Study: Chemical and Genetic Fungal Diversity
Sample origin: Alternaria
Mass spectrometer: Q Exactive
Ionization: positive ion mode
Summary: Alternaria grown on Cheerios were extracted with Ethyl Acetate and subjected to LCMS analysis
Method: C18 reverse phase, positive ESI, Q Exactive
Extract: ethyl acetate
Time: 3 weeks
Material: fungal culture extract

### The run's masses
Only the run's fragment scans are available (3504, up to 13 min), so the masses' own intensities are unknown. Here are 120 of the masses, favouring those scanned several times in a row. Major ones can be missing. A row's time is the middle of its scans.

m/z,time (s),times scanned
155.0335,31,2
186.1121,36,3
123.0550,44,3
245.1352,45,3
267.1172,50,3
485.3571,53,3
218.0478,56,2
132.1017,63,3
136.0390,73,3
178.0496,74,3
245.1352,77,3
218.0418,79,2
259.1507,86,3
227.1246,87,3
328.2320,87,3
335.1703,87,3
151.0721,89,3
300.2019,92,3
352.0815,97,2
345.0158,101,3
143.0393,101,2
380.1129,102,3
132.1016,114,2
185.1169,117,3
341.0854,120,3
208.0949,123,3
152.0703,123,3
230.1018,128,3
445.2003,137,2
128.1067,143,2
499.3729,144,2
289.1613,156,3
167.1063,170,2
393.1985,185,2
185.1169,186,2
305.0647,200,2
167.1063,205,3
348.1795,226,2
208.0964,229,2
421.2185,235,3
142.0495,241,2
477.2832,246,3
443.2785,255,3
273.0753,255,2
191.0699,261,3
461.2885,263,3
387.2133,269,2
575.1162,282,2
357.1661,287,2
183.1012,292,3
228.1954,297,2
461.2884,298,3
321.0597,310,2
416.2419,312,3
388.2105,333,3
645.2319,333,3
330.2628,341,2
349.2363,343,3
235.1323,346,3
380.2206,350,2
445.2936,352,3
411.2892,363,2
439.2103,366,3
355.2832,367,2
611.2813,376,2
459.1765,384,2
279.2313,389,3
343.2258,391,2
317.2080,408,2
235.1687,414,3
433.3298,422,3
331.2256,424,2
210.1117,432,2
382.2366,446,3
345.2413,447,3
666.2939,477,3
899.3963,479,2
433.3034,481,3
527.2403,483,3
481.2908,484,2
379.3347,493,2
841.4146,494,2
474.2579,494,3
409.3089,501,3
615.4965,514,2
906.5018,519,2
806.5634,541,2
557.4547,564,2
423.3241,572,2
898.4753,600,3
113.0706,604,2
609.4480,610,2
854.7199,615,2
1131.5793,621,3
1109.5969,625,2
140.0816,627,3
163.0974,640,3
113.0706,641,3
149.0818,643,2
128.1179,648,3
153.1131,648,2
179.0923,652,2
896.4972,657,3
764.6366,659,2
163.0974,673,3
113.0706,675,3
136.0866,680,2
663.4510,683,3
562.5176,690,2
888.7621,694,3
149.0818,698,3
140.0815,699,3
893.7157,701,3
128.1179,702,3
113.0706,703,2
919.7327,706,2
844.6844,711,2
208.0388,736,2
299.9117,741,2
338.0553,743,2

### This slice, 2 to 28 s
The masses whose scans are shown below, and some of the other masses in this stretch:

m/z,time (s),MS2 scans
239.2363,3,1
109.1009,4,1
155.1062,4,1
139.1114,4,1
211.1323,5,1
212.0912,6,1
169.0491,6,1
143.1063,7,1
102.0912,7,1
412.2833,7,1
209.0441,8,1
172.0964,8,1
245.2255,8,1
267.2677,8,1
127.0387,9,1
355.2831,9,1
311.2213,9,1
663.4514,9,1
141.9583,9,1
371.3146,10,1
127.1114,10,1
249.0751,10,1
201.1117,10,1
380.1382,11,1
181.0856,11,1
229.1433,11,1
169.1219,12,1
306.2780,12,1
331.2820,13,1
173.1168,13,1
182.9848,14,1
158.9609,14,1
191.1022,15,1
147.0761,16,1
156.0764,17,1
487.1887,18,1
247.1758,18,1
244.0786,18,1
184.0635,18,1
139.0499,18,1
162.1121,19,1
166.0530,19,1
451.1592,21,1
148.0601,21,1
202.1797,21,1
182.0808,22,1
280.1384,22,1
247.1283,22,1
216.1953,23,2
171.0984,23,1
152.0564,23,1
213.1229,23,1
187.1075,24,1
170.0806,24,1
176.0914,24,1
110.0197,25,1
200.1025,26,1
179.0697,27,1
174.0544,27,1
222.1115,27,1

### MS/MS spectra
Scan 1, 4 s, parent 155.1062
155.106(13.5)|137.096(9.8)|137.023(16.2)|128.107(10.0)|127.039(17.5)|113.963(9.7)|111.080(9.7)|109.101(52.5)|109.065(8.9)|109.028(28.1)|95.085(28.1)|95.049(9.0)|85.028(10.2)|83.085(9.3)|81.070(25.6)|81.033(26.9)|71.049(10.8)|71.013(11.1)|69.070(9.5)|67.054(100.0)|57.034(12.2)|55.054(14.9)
Losses from the precursor: CH2O2 to 109.101, C2H4O2 to 95.085. C9H15O2+; most likely C9H14O2 as [M+H]+. No structure assigned. (p = 0.82)

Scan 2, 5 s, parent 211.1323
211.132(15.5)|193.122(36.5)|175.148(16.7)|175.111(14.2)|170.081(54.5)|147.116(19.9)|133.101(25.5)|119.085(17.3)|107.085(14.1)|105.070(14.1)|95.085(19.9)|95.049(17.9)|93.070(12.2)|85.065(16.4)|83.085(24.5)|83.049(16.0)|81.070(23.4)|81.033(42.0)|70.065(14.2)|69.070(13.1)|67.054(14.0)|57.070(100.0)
Losses from the precursor: H2O to 193.122, 2 H2O to 175.111, CH2O2 + H2O to 147.116. Small ions: 133.101 C10H13+, 83.085 C6H11+, 81.070 C6H9+, 81.033 C5H5O+, 57.070 C4H9+. No formula scored well. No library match.

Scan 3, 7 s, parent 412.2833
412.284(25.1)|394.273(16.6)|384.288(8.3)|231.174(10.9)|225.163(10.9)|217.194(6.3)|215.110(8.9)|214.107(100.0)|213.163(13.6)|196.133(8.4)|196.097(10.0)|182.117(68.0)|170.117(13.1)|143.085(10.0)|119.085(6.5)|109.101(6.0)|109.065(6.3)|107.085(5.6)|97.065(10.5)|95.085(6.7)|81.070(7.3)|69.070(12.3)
Losses from the precursor: H2O to 394.273. Ion formula C26H38NO3+; adduct and structure open. (p = 0.99) Likely class: Prenol lipids.

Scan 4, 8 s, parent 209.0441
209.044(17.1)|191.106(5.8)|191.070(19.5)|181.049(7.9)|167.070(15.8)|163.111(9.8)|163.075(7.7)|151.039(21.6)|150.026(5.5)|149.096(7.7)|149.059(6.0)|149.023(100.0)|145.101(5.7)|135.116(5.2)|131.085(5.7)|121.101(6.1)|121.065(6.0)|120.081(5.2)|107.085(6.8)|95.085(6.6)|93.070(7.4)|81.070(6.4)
Losses from the precursor: C2H4O2 to 149.023. Ion formula probably C10H9O5+. (p = 0.59).
Chance of each structure for C10H8O5 [M+H]+:
methyl 2-(1,3-benzodioxol-5-yl)-2-oxoacetate, COC(=O)C(=O)c1ccc2c(c1)OCO2 0.20
none of these 0.80

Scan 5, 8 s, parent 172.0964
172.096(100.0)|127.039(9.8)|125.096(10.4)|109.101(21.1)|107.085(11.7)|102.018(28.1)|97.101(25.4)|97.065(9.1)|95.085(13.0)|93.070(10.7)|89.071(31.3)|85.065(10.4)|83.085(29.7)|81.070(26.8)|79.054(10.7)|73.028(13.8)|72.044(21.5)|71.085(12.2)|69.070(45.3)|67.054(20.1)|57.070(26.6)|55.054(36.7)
Losses from the precursor: C2H7N to 127.039, C2H5NO2 to 97.065. C8H14NO3+; most likely C8H13NO3 as [M+H]+. No structure assigned. (p = 0.83)

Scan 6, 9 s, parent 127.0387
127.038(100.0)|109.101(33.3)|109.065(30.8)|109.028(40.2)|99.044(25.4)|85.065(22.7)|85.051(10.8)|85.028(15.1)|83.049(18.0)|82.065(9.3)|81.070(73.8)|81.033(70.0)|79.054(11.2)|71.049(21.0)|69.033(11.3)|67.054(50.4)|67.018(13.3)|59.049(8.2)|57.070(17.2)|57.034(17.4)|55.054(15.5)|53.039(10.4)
Losses from the precursor: H2O to 109.028, CO to 99.044, CO2 to 83.049, CH2O2 to 81.033. Ion formula C6H7O3+; adduct and structure open. (p = 1.00)

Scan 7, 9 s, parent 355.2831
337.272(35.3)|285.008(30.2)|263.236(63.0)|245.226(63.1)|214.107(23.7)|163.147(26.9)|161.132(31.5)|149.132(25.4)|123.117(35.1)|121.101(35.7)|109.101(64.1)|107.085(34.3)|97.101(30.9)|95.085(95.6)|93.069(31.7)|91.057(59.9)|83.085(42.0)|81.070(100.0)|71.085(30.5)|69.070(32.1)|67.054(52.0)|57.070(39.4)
Losses from the precursor: H2O to 337.272. C21H39O4+; most likely C21H38O4 as [M+H]+. No structure assigned. (p = 0.96)

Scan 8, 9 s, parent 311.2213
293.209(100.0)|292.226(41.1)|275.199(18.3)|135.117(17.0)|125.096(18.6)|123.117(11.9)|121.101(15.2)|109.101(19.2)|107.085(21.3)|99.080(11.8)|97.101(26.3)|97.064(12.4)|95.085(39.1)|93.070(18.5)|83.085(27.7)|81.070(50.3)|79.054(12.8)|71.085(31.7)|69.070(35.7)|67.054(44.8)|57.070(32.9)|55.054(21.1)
Losses from the precursor: 2 H2O to 275.199. Ion formula C18H31O4+; adduct and structure open. (p = 1.00)

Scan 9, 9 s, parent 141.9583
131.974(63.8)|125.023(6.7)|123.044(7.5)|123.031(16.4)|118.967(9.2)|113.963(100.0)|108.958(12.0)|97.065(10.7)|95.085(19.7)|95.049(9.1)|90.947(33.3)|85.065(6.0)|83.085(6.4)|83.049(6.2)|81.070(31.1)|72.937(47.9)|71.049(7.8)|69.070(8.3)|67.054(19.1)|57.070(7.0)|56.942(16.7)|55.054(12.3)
Losses from the precursor: CO to 113.963. No formula scored well. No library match.

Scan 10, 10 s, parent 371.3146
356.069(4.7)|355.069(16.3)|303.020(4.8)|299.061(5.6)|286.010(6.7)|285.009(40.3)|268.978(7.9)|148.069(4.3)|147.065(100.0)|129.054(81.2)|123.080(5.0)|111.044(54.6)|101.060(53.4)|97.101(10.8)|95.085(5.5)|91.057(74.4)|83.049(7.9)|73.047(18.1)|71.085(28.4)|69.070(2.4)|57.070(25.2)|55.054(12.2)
[M+H]+ of C22H42O4; best candidate, uncertain: Di(2-ethylhexyl) adipate, CCCCC(CC)COC(=O)CCCCC(=O)OCC(CC)CCCC. (p = 0.62). Likely class: Fatty Acyls.
Chance of each structure for C22H42O4 [M+H]+:
Di(2-ethylhexyl) adipate, CCCCC(CC)COC(=O)CCCCC(=O)OCC(CC)CCCC 0.62
Dioctyl adipate, CCCCCCCCOC(=O)CCCCC(=O)OCCCCCCCC 0.07
none of these 0.31

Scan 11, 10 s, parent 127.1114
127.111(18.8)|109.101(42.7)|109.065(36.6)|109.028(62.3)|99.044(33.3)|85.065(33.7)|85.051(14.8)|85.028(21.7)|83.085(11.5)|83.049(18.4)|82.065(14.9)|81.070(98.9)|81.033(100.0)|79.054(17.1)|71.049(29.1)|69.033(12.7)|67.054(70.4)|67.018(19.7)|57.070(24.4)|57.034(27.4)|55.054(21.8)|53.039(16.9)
Losses from the precursor: H2O to 109.101, C3H6 to 85.065, C2H6O to 81.070, C4H8 to 71.049. C8H15O+; most likely C8H14O as [M+H]+. No structure assigned. (p = 0.98)

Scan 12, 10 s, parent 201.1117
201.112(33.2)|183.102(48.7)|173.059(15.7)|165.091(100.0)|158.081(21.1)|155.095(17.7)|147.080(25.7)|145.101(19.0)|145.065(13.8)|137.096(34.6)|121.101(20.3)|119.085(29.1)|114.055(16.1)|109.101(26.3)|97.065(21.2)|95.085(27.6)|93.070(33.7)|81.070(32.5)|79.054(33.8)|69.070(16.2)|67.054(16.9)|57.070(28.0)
Losses from the precursor: 2 H2O to 165.091, 3 H2O to 147.080, CH2O2 + H2O to 137.096, C5H8O4 to 69.070. C10H17O4+; most likely C10H16O4 as [M+H]+. No structure assigned. (p = 0.88)

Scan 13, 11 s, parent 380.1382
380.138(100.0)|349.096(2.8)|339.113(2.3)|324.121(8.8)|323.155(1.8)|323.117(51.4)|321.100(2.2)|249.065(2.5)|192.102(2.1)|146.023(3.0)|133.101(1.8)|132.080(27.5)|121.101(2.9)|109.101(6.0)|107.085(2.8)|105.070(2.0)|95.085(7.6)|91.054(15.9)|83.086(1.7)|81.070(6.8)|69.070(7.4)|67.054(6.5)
Likely Benzomalvin B, CN1C(=O)c2ccccc2-n2c(nc3ccccc3c2=O)C1=Cc1ccccc1 (C24H17N3O2, [M+H]+). (p = 0.83). Likely class: Pyrimidodiazepines.
Chance of each structure for C24H17N3O2 [M+H]+:
Benzomalvin B, CN1C(=O)c2ccccc2-n2c(nc3ccccc3c2=O)C1=Cc1ccccc1 0.83
none of these 0.17

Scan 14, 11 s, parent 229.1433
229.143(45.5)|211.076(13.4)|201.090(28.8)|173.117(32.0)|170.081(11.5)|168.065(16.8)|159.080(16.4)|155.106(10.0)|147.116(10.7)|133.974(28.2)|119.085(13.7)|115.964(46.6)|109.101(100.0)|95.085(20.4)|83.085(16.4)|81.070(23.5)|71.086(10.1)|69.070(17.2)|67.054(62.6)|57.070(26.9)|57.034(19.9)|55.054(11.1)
Losses from the precursor: C6H10O4 to 83.085. C12H21O4+; most likely C12H20O4 as [M+H]+. No structure assigned. (p = 0.81)

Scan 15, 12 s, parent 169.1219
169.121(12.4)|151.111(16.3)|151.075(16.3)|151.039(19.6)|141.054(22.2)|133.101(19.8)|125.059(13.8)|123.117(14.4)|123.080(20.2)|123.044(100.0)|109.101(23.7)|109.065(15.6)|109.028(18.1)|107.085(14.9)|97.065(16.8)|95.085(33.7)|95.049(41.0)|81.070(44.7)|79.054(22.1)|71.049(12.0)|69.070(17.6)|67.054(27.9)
Losses from the precursor: H2O to 151.111, 2 H2O to 133.101, C2H6O to 123.080, C2H4O2 to 109.101. C10H17O2+; most likely C10H16O2 as [M+H]+. No structure assigned. (p = 0.92)

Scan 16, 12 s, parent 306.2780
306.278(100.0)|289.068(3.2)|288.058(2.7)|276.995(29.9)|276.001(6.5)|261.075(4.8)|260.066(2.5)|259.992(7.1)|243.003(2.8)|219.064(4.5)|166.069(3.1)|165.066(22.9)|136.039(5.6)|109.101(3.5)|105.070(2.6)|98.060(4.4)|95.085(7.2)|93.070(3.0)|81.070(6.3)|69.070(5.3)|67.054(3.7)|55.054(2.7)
Ion formula probably C20H36NO+.

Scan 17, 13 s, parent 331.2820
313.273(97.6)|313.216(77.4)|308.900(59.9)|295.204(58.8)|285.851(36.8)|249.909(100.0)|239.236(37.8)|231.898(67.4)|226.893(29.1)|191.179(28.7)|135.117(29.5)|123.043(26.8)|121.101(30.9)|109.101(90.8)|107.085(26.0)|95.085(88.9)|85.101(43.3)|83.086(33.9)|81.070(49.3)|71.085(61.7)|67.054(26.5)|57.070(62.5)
C19H39O4+; most likely C19H38O4 as [M+H]+. No structure assigned. (p = 0.95)

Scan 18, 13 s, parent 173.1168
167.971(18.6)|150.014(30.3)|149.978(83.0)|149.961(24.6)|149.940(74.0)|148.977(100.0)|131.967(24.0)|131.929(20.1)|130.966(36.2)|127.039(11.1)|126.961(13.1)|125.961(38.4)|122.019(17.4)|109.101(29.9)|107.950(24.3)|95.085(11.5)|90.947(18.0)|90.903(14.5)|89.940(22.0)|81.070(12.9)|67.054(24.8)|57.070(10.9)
Losses from the precursor: CH2O2 + H2O to 109.101. C9H17O3+; most likely C9H16O3 as [M+H]+. No structure assigned. Some main peaks are unassigned, so the spectrum may be mixed.

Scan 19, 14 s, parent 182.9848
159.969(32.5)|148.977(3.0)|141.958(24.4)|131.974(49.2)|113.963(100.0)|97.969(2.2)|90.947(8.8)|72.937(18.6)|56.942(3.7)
Likely inorganic or metal-containing ion. (p = 0.80)

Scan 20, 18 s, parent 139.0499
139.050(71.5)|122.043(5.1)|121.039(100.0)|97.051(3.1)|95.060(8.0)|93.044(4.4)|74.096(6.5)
Neutral formula C6H6N2O2 ([M+H]+); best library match Urocanic acid, SMILES O=C(O)C=Cc1c[nH]cn1. Class: Organoheterocyclic compounds / Azoles.

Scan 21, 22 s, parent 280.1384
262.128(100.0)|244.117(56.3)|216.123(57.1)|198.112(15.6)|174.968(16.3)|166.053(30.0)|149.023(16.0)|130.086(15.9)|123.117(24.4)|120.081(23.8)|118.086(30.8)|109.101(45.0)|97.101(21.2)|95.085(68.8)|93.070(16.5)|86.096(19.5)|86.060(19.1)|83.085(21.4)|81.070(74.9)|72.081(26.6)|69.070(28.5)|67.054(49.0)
C11H22NO7+; most likely C11H21NO7 as [M+H]+. No structure assigned. (p = 0.95).
Chance of each structure for C11H21NO7 [M+H]+:
N-(1-deoxy-fructopyranos-1-yl)-valine betaine, CC(C)C(NCC1(O)OCC(O)C(O)C1O)C(=O)O 0.07
CC(C)C(NCC(=O)C(O)C(O)C(O)CO)C(=O)O 0.06
N-(1-Deoxy-1-fructosyl)valine, CC(C)C(NCC1(O)OC(CO)C(O)C1O)C(=O)O 0.04
CC(C)C(N)C(=O)OCC1(O)OC(CO)C(O)C1O 0.03
none of these 0.80

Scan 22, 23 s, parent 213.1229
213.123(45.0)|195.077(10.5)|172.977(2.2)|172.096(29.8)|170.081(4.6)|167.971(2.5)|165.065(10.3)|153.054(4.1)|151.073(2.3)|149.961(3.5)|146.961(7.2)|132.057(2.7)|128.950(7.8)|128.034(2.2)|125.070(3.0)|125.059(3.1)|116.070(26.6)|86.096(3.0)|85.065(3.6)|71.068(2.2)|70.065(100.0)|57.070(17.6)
Ion formula C10H17N2O3+; adduct and structure open. (p = 1.00) Likely class: Carboxylic acids and derivatives. Possibly formed in the source.

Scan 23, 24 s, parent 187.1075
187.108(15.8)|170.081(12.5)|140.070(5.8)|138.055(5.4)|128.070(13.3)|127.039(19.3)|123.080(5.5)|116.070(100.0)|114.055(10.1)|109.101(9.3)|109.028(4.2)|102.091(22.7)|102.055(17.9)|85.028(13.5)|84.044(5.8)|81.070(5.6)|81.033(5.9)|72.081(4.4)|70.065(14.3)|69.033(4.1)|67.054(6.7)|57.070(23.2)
C8H15N2O3+; most likely C8H14N2O3 as [M+H]+. No structure assigned. (p = 0.93). Likely class: Carboxylic acids and derivatives.
Chance of each structure for C8H14N2O3 [M+H]+:
Alanyl-proline, CC(N)C(=O)N1CCCC1C(=O)O 0.34
1-[2-(methylamino)acetyl]pyrrolidine-2-carboxylic acid, CNCC(=O)N1CCCC1C(=O)O 0.03
none of these 0.63

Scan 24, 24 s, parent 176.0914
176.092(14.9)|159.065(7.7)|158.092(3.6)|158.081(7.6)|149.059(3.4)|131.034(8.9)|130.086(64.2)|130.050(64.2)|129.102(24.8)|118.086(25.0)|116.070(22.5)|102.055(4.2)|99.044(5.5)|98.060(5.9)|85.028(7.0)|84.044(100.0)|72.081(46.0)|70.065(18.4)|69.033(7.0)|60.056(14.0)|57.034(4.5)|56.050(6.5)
C7H14NO4+; most likely C7H13NO4 as [M+H]+. No structure assigned. (p = 0.95). Likely class: Carboxylic acids and derivatives.
Chance of each structure for C7H13NO4 [M+H]+:
Poly(gamma-ethyl L-glutamate), CCOC(=O)CCC(N)C(=O)O 0.48
none of these 0.52

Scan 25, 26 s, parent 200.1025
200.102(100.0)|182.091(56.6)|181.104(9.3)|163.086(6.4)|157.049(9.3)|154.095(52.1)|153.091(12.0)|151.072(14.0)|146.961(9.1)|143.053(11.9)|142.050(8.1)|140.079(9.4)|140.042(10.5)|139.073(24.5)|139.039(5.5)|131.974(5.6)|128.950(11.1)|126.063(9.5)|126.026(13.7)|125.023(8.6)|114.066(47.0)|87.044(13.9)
Losses from the precursor: H2O to 182.091. C8H14N3O3+; most likely C8H13N3O3 as [M+H]+. No structure assigned.

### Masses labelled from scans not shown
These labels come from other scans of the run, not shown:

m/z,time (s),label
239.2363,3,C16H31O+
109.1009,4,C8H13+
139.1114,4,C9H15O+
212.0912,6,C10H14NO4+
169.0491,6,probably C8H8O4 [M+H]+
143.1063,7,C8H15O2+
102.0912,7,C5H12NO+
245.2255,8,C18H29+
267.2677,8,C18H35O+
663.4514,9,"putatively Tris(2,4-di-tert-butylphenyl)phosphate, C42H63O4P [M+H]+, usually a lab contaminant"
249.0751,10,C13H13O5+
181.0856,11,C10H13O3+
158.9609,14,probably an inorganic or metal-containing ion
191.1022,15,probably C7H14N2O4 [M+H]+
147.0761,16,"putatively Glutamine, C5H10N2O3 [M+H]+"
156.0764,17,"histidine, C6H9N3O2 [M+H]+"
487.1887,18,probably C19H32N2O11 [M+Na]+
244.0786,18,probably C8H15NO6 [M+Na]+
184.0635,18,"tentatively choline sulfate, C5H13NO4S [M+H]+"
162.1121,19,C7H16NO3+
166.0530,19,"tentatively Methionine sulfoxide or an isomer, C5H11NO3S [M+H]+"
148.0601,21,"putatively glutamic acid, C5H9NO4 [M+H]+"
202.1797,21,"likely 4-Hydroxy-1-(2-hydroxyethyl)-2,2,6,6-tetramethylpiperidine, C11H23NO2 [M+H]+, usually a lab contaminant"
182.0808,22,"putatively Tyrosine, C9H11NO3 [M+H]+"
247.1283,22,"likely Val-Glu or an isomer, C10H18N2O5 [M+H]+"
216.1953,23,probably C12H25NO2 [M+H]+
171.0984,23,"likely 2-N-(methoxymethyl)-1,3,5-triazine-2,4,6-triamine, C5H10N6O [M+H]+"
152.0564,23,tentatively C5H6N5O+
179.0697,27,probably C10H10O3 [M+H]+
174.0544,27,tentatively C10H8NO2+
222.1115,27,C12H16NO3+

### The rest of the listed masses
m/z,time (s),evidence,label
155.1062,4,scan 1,probably C9H14O2 [M+H]+
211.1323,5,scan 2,not assigned
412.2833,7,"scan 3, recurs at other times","C26H38NO3+ (perhaps background, or a peak's tail)"
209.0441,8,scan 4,tentatively C10H9O5+
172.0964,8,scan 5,probably C8H13NO3 [M+H]+
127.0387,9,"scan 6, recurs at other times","C6H7O3+ (perhaps background, or a peak's tail)"
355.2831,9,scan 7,probably C21H38O4 [M+H]+
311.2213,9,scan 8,C18H31O4+
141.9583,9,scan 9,not assigned
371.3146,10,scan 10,"tentatively Di(2-ethylhexyl) adipate, C22H42O4 [M+H]+, usually a lab contaminant"
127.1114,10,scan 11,probably C8H14O [M+H]+
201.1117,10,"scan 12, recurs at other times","probably C10H16O4 [M+H]+ (perhaps background, or a peak's tail)"
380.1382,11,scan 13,"likely Benzomalvin B, C24H17N3O2 [M+H]+"
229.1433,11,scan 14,probably C12H20O4 [M+H]+
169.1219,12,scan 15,probably C10H16O2 [M+H]+
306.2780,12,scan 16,tentatively C20H36NO+
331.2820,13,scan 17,probably C19H38O4 [M+H]+
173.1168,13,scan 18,probably C9H16O3 [M+H]+ (the spectrum may be mixed)
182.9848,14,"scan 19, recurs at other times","probably an inorganic or metal-containing ion (perhaps background, or a peak's tail)"
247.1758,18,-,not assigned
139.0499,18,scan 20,"putatively Urocanic acid, C6H6N2O2 [M+H]+"
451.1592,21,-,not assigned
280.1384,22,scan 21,probably C11H21NO7 [M+H]+
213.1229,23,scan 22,C10H17N2O3+
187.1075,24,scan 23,probably C8H14N2O3 [M+H]+
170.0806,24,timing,probably [M+H-NH3]+ of the molecule that gives 187.1075 (C8H14N2O3)
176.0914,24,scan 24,probably C7H13NO4 [M+H]+
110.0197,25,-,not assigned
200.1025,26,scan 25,probably C8H13N3O3 [M+H]+

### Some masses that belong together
- At 24 s, 2 masses probably come from one molecule, C8H14N2O3: 187.1075 [M+H]+ and 170.0806 [M+H-NH3]+.